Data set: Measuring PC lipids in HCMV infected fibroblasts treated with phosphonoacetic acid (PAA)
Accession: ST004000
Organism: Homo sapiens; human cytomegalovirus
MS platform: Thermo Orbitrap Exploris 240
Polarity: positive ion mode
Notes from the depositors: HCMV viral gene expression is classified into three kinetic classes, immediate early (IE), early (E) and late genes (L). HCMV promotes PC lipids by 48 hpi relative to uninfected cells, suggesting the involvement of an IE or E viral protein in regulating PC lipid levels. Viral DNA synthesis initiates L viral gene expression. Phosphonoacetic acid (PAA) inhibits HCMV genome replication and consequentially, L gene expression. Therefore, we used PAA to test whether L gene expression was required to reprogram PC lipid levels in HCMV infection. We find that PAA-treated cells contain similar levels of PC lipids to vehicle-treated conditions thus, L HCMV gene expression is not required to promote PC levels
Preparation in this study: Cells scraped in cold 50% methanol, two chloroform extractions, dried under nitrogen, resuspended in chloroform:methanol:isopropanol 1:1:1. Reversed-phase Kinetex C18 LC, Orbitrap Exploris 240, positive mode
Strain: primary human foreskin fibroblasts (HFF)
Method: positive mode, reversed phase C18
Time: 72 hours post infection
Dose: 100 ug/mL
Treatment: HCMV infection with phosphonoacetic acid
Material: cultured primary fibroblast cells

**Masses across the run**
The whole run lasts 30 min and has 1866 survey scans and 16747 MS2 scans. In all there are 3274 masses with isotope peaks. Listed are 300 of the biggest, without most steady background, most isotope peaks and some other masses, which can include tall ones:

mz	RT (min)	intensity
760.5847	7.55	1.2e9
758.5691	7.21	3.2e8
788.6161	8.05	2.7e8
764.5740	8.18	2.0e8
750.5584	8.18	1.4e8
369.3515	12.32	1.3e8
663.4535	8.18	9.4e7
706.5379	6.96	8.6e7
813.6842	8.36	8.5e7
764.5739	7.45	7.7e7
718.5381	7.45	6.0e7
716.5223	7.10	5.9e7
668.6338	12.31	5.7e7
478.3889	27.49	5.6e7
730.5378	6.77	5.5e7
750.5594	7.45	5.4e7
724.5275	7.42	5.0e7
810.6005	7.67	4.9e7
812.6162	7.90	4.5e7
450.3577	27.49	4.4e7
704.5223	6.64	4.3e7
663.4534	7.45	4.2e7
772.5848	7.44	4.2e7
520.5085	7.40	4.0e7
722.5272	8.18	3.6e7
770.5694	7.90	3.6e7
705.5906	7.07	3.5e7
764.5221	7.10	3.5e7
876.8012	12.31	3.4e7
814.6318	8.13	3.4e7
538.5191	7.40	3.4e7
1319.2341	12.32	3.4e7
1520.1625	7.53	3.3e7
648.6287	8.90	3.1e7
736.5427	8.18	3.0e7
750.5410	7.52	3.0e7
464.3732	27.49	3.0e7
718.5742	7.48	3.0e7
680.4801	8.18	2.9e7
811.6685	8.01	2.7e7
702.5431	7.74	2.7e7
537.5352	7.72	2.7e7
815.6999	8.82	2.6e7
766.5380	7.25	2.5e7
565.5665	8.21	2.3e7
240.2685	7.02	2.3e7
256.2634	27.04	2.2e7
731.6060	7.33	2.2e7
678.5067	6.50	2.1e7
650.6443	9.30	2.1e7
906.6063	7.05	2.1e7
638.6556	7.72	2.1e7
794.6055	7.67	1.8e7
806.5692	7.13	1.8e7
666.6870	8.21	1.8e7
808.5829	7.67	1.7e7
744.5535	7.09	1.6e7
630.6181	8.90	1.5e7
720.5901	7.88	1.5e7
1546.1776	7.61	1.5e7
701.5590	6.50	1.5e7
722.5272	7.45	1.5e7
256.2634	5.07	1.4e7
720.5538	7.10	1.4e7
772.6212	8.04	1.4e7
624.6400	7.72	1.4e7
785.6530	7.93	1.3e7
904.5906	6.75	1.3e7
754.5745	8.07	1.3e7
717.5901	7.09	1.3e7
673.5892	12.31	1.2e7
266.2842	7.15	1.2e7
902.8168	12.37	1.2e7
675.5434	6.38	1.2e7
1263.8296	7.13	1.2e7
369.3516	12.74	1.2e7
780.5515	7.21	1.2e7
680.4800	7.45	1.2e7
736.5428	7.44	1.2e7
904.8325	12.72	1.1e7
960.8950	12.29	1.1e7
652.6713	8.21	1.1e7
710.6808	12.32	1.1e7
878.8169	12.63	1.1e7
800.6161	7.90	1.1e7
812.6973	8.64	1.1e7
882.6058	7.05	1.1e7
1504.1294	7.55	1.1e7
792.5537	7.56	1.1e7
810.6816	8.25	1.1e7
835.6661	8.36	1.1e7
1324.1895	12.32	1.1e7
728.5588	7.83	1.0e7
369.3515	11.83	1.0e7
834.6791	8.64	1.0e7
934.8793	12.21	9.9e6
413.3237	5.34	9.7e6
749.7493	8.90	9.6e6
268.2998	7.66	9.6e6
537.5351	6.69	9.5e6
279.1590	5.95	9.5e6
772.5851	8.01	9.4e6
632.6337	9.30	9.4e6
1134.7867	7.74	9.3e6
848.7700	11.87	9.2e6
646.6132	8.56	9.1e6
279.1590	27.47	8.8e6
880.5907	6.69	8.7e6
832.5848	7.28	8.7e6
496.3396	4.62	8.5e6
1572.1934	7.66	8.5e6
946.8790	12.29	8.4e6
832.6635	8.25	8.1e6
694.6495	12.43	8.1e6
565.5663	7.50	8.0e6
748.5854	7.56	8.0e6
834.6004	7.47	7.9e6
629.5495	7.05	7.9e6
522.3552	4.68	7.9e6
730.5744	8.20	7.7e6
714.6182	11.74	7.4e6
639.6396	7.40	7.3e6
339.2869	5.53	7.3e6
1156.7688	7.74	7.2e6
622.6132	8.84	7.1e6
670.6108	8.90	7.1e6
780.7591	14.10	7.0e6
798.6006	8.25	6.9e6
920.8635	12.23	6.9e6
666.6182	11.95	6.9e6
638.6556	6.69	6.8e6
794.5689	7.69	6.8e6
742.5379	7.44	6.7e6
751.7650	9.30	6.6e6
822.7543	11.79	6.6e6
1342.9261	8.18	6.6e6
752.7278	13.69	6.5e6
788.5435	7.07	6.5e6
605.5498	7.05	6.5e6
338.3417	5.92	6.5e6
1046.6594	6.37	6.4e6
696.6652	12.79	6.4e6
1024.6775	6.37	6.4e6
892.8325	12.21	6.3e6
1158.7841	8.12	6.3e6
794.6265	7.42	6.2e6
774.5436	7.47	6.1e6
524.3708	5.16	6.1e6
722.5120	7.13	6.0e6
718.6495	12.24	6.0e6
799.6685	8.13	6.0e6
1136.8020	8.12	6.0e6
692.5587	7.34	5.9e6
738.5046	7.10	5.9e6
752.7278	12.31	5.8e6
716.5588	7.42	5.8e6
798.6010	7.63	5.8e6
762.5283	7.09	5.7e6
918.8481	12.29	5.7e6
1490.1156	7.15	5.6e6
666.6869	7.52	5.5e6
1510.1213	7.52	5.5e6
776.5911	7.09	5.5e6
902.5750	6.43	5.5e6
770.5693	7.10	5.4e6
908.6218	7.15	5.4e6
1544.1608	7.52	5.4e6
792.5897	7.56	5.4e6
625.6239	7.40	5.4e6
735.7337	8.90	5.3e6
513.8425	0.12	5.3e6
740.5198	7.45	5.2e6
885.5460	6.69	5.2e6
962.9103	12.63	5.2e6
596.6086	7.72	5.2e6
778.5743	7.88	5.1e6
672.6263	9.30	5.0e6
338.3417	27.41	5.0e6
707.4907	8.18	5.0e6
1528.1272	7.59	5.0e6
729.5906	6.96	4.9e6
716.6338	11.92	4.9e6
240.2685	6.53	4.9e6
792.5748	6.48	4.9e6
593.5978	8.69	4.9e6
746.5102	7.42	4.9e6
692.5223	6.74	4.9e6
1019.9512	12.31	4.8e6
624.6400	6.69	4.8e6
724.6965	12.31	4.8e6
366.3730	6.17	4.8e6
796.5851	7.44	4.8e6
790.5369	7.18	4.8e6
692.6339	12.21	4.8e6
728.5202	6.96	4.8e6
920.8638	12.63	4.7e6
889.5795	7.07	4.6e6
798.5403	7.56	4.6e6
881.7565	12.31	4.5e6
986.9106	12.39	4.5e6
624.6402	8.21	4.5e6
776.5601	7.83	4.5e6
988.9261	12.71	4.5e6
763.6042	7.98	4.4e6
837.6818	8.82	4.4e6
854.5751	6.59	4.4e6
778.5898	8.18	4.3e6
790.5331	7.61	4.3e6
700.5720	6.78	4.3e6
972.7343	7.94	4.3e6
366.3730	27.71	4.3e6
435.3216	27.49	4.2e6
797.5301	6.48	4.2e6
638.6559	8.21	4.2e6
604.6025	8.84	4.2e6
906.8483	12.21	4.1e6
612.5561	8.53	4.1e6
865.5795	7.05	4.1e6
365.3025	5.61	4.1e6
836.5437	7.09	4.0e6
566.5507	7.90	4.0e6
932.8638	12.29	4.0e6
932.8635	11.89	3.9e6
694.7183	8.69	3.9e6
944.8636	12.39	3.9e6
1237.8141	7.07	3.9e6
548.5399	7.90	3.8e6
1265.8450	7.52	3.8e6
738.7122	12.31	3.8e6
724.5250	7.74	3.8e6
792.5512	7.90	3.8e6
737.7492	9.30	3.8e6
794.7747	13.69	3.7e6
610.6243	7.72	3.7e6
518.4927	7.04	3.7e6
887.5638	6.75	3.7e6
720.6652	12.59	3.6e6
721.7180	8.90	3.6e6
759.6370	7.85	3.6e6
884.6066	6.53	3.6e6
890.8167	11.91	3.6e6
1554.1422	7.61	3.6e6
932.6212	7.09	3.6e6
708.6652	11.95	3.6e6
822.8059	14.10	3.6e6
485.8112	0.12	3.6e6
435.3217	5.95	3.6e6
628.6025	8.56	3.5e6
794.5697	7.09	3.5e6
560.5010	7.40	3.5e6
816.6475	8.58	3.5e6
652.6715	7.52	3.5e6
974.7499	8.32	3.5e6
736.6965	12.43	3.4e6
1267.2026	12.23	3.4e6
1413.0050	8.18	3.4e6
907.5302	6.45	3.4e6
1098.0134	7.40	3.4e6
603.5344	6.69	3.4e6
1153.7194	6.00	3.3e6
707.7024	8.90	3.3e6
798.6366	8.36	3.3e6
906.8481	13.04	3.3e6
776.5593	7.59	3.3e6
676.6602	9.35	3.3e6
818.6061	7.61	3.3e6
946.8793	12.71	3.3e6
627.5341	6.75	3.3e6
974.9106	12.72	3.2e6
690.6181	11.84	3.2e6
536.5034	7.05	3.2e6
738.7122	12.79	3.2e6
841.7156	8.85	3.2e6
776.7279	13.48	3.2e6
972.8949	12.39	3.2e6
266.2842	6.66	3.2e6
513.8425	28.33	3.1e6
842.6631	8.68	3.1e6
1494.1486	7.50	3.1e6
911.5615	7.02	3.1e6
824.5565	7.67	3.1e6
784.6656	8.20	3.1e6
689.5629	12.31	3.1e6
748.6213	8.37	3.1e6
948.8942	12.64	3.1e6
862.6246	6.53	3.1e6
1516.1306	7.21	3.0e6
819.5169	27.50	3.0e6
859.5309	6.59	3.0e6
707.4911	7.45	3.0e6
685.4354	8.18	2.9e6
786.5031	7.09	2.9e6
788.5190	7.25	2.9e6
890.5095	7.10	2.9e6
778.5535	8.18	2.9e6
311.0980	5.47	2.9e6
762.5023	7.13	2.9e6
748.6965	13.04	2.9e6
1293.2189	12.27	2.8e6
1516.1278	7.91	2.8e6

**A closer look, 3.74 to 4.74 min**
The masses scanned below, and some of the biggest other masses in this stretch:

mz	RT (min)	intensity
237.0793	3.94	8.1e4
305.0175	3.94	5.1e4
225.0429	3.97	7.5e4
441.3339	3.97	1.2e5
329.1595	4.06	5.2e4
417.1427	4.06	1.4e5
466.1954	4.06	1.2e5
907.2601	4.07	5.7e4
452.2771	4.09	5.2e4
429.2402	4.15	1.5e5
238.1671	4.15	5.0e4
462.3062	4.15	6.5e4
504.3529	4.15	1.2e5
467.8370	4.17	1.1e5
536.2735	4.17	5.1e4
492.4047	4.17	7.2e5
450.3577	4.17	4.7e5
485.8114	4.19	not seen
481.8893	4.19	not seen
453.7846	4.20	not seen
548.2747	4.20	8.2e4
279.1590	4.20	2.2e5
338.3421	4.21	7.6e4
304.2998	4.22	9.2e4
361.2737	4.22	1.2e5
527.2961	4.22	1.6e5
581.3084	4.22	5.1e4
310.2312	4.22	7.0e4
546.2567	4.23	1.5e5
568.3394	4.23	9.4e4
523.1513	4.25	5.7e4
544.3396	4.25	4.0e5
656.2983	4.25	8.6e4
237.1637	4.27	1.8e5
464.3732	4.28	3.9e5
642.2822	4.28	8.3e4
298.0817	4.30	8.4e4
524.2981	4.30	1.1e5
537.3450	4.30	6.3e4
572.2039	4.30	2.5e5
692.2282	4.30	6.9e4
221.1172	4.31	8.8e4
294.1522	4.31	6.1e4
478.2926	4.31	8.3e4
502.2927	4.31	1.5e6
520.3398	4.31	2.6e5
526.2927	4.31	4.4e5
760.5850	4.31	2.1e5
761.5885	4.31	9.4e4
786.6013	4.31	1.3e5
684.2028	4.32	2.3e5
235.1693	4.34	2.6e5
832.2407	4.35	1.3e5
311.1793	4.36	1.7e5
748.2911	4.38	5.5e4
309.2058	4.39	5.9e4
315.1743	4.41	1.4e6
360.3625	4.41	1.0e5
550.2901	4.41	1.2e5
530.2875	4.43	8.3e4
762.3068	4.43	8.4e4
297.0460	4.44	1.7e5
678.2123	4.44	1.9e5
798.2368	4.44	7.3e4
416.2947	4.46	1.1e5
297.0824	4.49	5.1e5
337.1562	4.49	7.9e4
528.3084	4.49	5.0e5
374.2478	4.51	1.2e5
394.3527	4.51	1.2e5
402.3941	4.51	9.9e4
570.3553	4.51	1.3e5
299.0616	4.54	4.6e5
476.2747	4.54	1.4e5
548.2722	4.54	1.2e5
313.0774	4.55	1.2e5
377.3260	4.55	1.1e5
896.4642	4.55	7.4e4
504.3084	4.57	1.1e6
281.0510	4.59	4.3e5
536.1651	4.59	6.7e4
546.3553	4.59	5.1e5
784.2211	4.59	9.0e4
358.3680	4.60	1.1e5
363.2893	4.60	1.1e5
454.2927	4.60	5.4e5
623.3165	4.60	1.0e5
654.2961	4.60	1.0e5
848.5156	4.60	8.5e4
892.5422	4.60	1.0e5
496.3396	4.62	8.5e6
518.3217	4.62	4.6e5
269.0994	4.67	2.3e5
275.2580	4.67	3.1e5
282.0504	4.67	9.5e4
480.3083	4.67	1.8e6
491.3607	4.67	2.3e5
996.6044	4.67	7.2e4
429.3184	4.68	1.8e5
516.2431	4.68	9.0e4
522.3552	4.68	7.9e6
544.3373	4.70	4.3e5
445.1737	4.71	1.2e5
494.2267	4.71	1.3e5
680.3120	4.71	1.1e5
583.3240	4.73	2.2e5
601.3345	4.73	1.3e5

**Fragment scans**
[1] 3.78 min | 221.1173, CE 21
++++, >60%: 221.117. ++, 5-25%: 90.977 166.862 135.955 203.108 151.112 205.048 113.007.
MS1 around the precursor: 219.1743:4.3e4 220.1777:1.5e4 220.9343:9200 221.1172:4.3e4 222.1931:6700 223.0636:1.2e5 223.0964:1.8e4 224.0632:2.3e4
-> Ion formula probably C13H17O3+. May be an in-source fragment.

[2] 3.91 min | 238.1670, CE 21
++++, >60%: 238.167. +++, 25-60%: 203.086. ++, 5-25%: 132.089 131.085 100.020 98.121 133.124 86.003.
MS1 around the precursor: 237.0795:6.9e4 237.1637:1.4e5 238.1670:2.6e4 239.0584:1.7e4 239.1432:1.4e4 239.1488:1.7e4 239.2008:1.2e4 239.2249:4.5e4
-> Ion formula C18H21+; adduct and structure open. The selected precursor is its M+1 isotope peak.

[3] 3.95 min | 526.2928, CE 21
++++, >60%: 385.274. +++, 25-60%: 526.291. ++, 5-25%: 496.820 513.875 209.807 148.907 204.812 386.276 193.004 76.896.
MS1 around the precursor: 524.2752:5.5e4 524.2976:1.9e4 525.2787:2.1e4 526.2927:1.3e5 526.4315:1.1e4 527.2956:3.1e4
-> Lipid: LPE 22:6 (C27H44NO7P, [M+H]+).
Fragment ions: 385.274: C25H37O3+; 526.291: C27H45NO7P+ precursor

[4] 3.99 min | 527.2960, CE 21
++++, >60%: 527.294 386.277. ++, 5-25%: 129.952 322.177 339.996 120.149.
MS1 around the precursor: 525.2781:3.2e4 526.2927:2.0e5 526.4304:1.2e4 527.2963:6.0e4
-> Ion formula probably C27H45NO7P+. The selected precursor is its M+1 isotope peak.

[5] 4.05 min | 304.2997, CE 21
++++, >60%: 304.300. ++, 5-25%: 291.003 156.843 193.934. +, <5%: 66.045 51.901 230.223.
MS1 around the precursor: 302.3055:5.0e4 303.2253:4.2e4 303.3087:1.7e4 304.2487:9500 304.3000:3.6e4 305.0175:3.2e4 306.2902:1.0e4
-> Ion formula C21H38N+; adduct and structure open. This scan alone may not settle the call.

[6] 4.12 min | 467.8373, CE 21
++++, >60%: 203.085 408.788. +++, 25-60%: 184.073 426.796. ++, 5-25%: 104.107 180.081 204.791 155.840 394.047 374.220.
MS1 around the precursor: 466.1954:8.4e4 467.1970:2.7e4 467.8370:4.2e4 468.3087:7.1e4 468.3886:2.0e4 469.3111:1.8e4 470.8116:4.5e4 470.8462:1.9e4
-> Likely inorganic or metal-containing ion. This scan alone may not settle the call. The spectrum may be mixed.

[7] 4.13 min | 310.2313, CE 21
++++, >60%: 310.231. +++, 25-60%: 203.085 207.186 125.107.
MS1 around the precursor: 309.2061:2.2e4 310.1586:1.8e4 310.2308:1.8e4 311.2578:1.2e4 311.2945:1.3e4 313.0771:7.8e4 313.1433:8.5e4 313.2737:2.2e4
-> Ion formula probably C17H32N3S+. This scan alone may not settle the call. The spectrum may be mixed.
Fragment ions: 125.107: C7H13N2+; 207.186: C13H23N2+; 310.231: C17H32N3S+ precursor

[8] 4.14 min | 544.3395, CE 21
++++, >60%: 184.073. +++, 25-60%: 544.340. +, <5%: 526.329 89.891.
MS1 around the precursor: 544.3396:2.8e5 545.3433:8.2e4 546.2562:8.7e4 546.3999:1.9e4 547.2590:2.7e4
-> Tentatively the lipid LPC 20:4 (C28H50NO7P, [M+H]+).
Fragment ions: 184.073: C5H15NO4P+; 526.329: C28H49NO6P+ (loss of H2O); 544.340: C28H51NO7P+ precursor

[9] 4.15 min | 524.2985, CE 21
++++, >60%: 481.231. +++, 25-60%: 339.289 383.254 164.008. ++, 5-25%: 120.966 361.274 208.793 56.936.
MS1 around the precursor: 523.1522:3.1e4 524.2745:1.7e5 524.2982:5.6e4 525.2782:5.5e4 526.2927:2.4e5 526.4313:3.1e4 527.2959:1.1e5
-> Ion formula probably C24H47NO9P+. The spectrum may be mixed.

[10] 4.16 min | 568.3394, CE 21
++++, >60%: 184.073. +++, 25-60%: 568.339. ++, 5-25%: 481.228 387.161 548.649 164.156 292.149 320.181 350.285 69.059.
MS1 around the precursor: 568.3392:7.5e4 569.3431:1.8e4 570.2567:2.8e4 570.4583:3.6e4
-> Tentatively the lipid LPC 22:6 (C30H50NO7P, [M+H]+).
Fragment ions: 184.073: C5H15NO4P+; 568.339: C30H51NO7P+ precursor

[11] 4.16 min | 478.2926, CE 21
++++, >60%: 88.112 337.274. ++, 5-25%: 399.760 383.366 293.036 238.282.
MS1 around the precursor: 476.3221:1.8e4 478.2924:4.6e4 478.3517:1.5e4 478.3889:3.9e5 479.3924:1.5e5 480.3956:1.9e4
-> Likely the lipid LPE 18:2 (C23H44NO7P, [M+H]+). The spectrum may be mixed.
Fragment ions: 88.112: C5H14N+; 337.274: C21H37O3+

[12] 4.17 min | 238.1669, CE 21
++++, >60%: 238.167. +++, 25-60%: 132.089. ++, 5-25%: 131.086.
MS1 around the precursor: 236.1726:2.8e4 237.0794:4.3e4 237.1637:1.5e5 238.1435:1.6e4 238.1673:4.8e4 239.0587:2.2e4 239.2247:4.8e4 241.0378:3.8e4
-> Ion formula C18H21+; adduct and structure open. The selected precursor is its M+1 isotope peak.

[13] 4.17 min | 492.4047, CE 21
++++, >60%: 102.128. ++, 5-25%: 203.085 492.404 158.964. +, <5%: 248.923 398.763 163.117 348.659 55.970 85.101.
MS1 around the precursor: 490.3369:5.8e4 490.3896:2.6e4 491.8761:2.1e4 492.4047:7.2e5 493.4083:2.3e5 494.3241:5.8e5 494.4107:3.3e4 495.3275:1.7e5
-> Tentatively CCCCCCNC(=O)CCC(C)C1CCC2C3C(O)CC4CC(O)CCC4(C)C3CC(O)C12C or a related isomer (C30H53NO4, [M+H]+). This scan alone may not settle the call.
Fragment ions: 102.128: C6H16N+; 492.404: C30H54NO4+ precursor
Candidates for C30H53NO4 [M+H]+, with the chance of each: CCCCCCNC(=O)CCC(C)C1CCC2C3C(O)CC4CC(O)CCC4(C)C3CC(O)C12C 0.30; CCCCCCNC(=O)CCC(C)C1CCC2C3C(O)C(O)C4CC(O)CCC4(C)C3CCC12C (in silico) 0.03; something else 0.67

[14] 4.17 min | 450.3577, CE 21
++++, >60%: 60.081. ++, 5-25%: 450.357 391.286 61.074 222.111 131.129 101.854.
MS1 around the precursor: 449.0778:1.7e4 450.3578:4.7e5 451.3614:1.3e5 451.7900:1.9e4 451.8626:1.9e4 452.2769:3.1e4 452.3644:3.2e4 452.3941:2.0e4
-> Ion formula probably C27H48NO4+.
Fragment ions: 60.081: C3H10N+; 450.357: C27H48NO4+ precursor

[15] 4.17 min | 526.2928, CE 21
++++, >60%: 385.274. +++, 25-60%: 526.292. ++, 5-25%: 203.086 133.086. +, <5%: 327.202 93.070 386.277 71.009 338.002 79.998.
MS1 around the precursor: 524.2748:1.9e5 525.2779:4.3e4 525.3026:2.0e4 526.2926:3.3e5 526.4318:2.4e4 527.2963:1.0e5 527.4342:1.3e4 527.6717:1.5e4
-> Fragments are those of a lysophosphatidylethanolamine. Mass fits LPE 22:6, C27H44NO7P, as [M+H]+.
Fragment ions: 203.086: C16H11+; 385.274: C25H37O3+; 526.292: C27H45NO7P+ precursor

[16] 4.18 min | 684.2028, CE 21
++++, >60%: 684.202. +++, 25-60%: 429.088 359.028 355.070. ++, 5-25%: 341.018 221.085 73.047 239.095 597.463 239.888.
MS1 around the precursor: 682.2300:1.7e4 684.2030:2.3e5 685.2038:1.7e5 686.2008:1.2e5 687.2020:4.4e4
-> Likely siloxane background ion.

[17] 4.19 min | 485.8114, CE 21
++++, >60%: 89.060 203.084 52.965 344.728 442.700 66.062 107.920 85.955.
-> Likely inorganic or metal-containing ion. This scan alone may not settle the call.

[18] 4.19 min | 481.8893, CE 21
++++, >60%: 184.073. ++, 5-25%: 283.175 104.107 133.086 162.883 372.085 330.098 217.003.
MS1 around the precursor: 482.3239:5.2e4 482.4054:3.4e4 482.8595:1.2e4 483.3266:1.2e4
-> No confident formula. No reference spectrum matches.

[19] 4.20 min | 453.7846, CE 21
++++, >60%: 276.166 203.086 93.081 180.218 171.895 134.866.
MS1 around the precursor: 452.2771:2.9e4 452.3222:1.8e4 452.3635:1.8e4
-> Likely inorganic or metal-containing ion. This scan alone may not settle the call.

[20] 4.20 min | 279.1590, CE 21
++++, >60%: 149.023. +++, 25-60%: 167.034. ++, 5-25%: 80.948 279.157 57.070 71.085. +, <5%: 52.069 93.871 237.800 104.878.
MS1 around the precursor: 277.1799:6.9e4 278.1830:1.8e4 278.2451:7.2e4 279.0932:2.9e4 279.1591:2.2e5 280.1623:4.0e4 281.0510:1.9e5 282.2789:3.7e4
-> Tentatively MEHP, CCCCC(CC)COC(=O)c1ccccc1C(=O)O (C16H22O4, [M+H]+). Class: Benzene and substituted derivatives.
Fragment ions: 57.070: C4H9+; 71.085: C5H11+; 149.023: C8H5O3+; 167.034: C8H7O4+; 279.157: C16H23O4+ precursor
Candidates for C16H22O4 [M+H]+, with the chance of each: MEHP, CCCCC(CC)COC(=O)c1ccccc1C(=O)O 0.65; Octyl hydrogen phthalate, CCCCCCCCOC(=O)c1ccccc1C(=O)O 0.04; something else 0.31

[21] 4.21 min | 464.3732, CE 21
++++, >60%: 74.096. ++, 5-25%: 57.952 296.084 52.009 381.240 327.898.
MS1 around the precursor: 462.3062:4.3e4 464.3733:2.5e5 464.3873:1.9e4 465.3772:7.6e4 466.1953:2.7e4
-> Ion formula probably C28H50NO4+.
Fragment ions: 74.096: C4H12N+

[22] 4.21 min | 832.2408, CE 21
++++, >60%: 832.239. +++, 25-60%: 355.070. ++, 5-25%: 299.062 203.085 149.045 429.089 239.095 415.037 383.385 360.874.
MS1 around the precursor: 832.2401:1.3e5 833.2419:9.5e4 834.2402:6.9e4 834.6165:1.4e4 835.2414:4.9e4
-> Likely siloxane background ion. This scan alone may not settle the call.

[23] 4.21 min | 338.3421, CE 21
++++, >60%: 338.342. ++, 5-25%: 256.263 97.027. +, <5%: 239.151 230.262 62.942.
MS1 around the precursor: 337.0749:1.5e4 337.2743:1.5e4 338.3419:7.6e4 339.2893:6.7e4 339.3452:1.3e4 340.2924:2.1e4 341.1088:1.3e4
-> Ion formula C22H44NO+; adduct and structure open. This scan alone may not settle the call.

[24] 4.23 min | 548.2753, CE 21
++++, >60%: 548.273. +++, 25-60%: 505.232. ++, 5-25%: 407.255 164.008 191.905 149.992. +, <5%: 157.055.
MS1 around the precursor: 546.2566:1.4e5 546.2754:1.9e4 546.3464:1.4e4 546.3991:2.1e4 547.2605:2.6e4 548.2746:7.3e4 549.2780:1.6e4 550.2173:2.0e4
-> Tentatively the lipid LPE 22:6 (C27H44NO7P, [M+Na]+).
Fragment ions: 149.992: C5H3NaO4+•; 164.008: C2H8NNaO4P+; 407.255: C25H36NaO3+; 505.232: C25H39NaO7P+ (loss of C2H5N); 548.273: C27H44NNaO7P+ precursor

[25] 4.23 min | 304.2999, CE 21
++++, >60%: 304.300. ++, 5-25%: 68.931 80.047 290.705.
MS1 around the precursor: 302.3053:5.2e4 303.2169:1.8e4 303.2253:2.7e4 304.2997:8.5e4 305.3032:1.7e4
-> Ion formula probably C21H38N+.

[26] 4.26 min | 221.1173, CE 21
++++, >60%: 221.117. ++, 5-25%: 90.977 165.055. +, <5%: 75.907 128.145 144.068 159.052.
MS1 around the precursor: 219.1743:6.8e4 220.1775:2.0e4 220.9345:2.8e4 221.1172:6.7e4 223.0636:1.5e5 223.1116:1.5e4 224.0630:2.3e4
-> Ion formula C13H17O3+; adduct and structure open. This scan alone may not settle the call.

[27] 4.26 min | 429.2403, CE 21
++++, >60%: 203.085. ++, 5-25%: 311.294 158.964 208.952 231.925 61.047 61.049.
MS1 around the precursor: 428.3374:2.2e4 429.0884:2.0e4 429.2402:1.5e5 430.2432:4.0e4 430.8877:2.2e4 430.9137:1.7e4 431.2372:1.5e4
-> Likely siloxane background ion. This scan alone may not settle the call.

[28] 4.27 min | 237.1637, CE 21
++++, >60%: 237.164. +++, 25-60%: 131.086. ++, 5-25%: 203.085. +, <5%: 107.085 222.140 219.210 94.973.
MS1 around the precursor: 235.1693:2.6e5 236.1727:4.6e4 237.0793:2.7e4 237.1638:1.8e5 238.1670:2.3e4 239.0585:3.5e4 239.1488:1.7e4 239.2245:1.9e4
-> Ion formula probably C18H21+.
Fragment ions: 107.085: C8H11+; 131.086: C10H11+; 237.164: C18H21+ precursor

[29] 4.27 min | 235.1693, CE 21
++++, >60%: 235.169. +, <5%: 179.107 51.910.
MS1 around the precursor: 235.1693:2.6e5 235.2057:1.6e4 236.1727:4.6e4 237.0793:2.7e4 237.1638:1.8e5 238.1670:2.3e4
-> C15H23O2+; most likely C15H22O2 as [M+H]+. No structure assigned. This scan alone may not settle the call.
Fragment ions: 179.107: C11H15O2+ (loss of C4H8); 235.169: C15H23O2+ precursor
Candidates for C15H22O2 [M+H]+, with the chance of each: 3,5-Ditert-butyl-4-hydroxybenzaldehyde, CC(C)(C)c1cc(C=O)cc(C(C)(C)C)c1O 0.32; 3,5-Di-tert-butylsalicylaldehyde, CC(C)(C)c1cc(C=O)c(O)c(C(C)(C)C)c1 0.09; something else 0.59

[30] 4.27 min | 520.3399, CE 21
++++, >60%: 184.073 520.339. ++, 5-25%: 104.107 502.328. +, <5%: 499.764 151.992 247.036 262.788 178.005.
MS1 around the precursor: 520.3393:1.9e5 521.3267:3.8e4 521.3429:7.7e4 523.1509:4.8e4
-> Lipid: LPC 18:2 (C26H50NO7P, [M+H]+). Double-bond position and branching are not determined.
Fragment ions: 104.107: C5H14NO+; 184.073: C5H15NO4P+; 502.328: C26H49NO6P+ (loss of H2O); 520.339: C26H51NO7P+ precursor

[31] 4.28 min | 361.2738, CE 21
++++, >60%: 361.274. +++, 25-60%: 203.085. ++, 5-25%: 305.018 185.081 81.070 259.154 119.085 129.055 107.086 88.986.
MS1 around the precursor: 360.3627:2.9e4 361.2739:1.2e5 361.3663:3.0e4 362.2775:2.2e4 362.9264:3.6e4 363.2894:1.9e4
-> Ion formula C23H37O3+; adduct and structure open. This scan alone may not settle the call.

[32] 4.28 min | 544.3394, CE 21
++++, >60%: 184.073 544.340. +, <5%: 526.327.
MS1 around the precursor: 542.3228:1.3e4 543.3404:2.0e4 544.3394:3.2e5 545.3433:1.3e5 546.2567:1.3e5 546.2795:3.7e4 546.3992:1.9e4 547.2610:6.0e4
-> Tentatively the lipid LPC 20:4 (C28H50NO7P, [M+H]+).
Fragment ions: 184.073: C5H15NO4P+; 544.340: C28H51NO7P+ precursor

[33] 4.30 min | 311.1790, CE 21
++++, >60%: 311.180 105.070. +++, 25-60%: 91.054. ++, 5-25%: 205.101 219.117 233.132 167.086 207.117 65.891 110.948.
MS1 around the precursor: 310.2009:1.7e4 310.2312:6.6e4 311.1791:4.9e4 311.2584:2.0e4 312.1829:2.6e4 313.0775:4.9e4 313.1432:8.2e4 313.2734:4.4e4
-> Neutral losses: C6H6 to 233.132. Tentative formulas, best first: C24H23+, score 0.88. If C24H23+: assigned ions: 233.132 C18H17+, 219.117 C17H15+, 207.117 C16H15+, 205.101 C16H13+, 167.086 C13H11+, 105.070 C8H9+, 91.054 C7H7+. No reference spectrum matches.

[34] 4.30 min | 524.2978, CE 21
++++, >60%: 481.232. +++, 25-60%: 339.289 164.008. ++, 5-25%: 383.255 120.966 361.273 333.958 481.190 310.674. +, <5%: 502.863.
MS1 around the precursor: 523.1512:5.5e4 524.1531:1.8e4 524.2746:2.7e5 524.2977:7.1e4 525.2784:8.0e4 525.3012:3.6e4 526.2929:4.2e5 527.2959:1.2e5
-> Ion formula probably C24H47NO9P+. The spectrum may be mixed.

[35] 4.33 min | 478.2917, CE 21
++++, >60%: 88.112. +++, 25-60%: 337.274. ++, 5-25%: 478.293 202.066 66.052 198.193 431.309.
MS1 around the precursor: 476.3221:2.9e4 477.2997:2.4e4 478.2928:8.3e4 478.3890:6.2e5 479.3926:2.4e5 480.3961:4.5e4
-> Likely the lipid LPE 18:2 (C23H44NO7P, [M+H]+). This scan alone may not settle the call. The spectrum may be mixed.
Fragment ions: 88.112: C5H14N+; 337.274: C21H37O3+; 478.293: C23H45NO7P+ precursor

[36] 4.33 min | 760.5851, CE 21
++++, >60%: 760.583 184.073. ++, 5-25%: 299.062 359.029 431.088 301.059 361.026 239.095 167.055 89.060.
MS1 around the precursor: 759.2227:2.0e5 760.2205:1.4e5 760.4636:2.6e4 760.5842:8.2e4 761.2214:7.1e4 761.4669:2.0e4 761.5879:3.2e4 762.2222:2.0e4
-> C42H83NO8P+; most likely C42H82NO8P as [M+H]+. No structure assigned. The spectrum may be mixed.

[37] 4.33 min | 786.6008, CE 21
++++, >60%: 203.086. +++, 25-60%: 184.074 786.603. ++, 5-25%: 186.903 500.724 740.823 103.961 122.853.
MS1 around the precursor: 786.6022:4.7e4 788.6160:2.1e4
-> Fragments are those of a phosphatidylcholine. Mass fits PC 36:2, C44H84NO8P, as [M+H]+. Only the total of carbons and double bonds is known.
Fragment ions: 184.074: C5H15NO4P+; 203.086: C16H11+; 786.603: C44H85NO8P+ precursor

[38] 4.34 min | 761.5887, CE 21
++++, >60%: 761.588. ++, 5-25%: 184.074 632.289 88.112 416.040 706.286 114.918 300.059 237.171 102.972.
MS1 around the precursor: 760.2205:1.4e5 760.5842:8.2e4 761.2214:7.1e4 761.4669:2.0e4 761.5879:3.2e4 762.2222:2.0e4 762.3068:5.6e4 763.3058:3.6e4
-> Ion formula probably C42H83NO8P+. The selected precursor is its M+1 isotope peak. The spectrum may be mixed.

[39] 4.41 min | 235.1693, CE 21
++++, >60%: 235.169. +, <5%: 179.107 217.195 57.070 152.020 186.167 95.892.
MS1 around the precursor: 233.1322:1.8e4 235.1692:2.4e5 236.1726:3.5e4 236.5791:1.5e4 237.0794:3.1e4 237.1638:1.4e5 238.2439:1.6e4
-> Ion formula probably C15H23O2+.

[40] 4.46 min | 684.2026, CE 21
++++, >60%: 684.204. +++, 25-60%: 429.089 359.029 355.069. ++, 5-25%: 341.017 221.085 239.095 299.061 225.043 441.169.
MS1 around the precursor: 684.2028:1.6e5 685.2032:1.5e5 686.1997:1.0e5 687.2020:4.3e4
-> Likely siloxane background ion.

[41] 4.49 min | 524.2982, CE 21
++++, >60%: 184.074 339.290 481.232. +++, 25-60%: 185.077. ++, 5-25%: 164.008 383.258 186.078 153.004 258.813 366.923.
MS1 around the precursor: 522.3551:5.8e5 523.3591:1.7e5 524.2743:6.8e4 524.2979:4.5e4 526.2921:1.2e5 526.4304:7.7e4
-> C24H47NO9P+; most likely C24H46NO9P as [M+H]+. No structure assigned. Class: Glycerophospholipids. The spectrum may be mixed.
Fragment ions: 184.074: C5H15NO4P+; 339.290: C21H39O3+; 383.258: C21H38NO3P+•

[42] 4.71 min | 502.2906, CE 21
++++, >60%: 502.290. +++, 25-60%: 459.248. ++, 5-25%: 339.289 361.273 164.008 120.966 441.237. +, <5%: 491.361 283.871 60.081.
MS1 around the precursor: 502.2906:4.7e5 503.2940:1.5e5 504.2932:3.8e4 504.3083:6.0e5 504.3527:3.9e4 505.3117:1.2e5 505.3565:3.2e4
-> Tentative: LPE 18:1 (C23H46NO7P, [M+Na]+). Double-bond position and branching are not determined. Compound class: lysophosphatidylethanolamine.
Fragment ions: 164.008: C2H8NNaO4P+; 339.289: C21H39O3+; 441.237: C21H39NaO6P+ (loss of C2H7NO); 459.248: C21H41NaO7P+ (loss of C2H5N); 502.290: C23H46NNaO7P+ precursor

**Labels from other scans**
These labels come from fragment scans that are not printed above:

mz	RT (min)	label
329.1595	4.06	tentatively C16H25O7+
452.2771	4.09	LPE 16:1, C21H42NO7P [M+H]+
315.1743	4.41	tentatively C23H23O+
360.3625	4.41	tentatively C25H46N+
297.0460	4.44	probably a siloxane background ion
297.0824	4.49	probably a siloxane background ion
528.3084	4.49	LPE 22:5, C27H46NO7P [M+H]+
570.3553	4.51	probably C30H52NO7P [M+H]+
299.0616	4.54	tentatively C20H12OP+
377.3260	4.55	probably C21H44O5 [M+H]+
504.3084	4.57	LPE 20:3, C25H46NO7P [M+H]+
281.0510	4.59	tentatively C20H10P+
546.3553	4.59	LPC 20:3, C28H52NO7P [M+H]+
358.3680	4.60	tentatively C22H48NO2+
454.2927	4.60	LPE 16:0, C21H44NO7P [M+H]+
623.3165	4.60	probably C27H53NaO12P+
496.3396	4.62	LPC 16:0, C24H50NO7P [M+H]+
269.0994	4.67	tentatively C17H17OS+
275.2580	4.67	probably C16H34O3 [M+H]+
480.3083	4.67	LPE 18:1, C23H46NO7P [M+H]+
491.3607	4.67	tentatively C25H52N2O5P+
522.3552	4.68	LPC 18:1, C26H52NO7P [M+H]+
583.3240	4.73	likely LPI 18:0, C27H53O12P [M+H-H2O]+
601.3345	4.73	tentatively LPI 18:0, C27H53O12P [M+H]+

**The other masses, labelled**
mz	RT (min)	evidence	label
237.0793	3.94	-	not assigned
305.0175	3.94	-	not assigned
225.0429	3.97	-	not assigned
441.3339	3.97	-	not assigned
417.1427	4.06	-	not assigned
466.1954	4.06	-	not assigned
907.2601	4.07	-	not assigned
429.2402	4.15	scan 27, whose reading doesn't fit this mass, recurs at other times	not assigned (perhaps background, or a peak's tail)
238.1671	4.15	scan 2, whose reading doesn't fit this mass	not assigned
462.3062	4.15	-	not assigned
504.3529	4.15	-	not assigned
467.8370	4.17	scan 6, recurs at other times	probably an inorganic or metal-containing ion (perhaps background, or a peak's tail)
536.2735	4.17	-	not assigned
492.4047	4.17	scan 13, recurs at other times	tentatively CCCCCCNC(=O)CCC(C)C1CCC2C3C(O)CC4CC(O)CCC4(C)C3CC(O)C12C or an isomer, C30H53NO4 [M+H]+ (perhaps background, or a peak's tail)
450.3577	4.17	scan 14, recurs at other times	tentatively C27H48NO4+ (perhaps background, or a peak's tail)
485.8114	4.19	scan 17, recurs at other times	probably an inorganic or metal-containing ion (not in the survey scan, so doubtful) (perhaps background, or a peak's tail)
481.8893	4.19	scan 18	not assigned
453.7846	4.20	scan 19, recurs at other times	probably an inorganic or metal-containing ion (not in the survey scan, so doubtful) (perhaps background, or a peak's tail)
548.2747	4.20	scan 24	tentatively LPE 22:6, C27H44NO7P [M+Na]+
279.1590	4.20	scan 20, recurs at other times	tentatively MEHP, C16H22O4 [M+H]+, usually a lab contaminant (perhaps background, or a peak's tail)
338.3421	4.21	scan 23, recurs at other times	probably C22H44NO+ (perhaps background, or a peak's tail)
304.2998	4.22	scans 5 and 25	probably C21H38N+
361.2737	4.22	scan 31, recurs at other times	probably C23H37O3+ (perhaps background, or a peak's tail)
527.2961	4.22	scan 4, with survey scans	probably an isotope peak of 526.2927
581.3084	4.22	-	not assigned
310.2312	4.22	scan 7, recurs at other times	tentatively C17H32N3S+ (the spectrum may be mixed) (perhaps background, or a peak's tail)
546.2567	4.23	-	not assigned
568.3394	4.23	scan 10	tentatively LPC 22:6, C30H50NO7P [M+H]+
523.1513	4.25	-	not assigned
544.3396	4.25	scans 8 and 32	tentatively LPC 20:4, C28H50NO7P [M+H]+
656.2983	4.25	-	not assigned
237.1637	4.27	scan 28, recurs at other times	tentatively C18H21+ (perhaps background, or a peak's tail)
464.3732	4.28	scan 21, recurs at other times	tentatively C28H50NO4+ (perhaps background, or a peak's tail)
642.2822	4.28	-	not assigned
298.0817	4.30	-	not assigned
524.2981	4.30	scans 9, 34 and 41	probably C24H46NO9P [M+H]+ (the spectrum may be mixed)
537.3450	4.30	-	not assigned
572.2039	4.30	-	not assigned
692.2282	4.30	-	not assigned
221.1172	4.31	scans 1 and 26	tentatively C13H17O3+
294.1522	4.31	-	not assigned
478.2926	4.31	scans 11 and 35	likely LPE 18:2, C23H44NO7P [M+H]+ (the spectrum may be mixed)
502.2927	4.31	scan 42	tentatively LPE 18:1 or an isomer, C23H46NO7P [M+Na]+
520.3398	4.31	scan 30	LPC 18:2, C26H50NO7P [M+H]+
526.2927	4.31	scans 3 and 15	LPE 22:6, C27H44NO7P [M+H]+
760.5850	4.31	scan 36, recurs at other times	probably C42H82NO8P [M+H]+ (the spectrum may be mixed) (perhaps background, or a peak's tail)
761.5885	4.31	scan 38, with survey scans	probably an isotope peak of 760.5850
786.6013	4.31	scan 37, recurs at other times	PC 36:2, C44H84NO8P [M+H]+ (perhaps background, or a peak's tail)
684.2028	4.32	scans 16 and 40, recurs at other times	probably a siloxane background ion (perhaps background, or a peak's tail)
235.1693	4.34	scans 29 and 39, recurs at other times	probably C15H22O2 [M+H]+ (perhaps background, or a peak's tail)
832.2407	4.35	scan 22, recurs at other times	probably a siloxane background ion (perhaps background, or a peak's tail)
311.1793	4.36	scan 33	not assigned
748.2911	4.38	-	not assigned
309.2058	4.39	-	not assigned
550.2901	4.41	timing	probably [M+Na]+ of the molecule that gives 528.3084 (LPE 22:5)
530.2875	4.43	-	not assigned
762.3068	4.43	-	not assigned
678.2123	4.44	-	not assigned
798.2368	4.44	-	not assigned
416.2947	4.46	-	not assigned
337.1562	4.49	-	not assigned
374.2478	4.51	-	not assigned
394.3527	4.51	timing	probably [M+NH4]+ of the molecule that gives 377.3260 (C21H44O5)
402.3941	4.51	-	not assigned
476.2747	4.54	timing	probably [M+Na]+ of the molecule that gives 454.2927 (LPE 16:0)
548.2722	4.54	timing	probably [M+2Na-H]+ of the molecule that gives 504.3084 (LPE 20:3)
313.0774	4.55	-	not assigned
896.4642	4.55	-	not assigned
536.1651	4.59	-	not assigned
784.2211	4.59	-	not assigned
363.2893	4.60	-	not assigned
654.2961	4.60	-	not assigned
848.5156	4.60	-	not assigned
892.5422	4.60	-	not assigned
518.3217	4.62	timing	probably [M+Na]+ of the molecule that gives 496.3396 (LPC 16:0)
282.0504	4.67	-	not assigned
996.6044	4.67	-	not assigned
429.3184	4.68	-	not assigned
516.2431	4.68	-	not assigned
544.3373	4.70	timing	probably [M+Na]+ of the molecule that gives 522.3552 (LPC 18:1)
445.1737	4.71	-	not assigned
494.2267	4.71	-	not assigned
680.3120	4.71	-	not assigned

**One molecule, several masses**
- At 4.49 min, 2 masses probably come from one molecule, LPE 22:5 (C27H46NO7P): 528.3084 [M+H]+ and 550.2901 [M+Na]+.
- At 4.55 min, 2 masses probably come from one molecule, C21H44O5: 377.3260 [M+H]+ and 394.3527 [M+NH4]+.
- At 4.57 min, 2 masses probably come from one molecule, LPE 20:3 (C25H46NO7P): 504.3084 [M+H]+ and 548.2722 [M+2Na-H]+.
- At 4.60 min, 2 masses probably come from one molecule, LPE 16:0 (C21H44NO7P): 454.2927 [M+H]+ and 476.2747 [M+Na]+.
- At 4.62 min, 2 masses probably come from one molecule, LPC 16:0 (C24H50NO7P): 496.3396 [M+H]+ and 518.3217 [M+Na]+.
- At 4.68 min, 2 masses probably come from one molecule, LPC 18:1 (C26H52NO7P): 522.3552 [M+H]+ and 544.3373 [M+Na]+.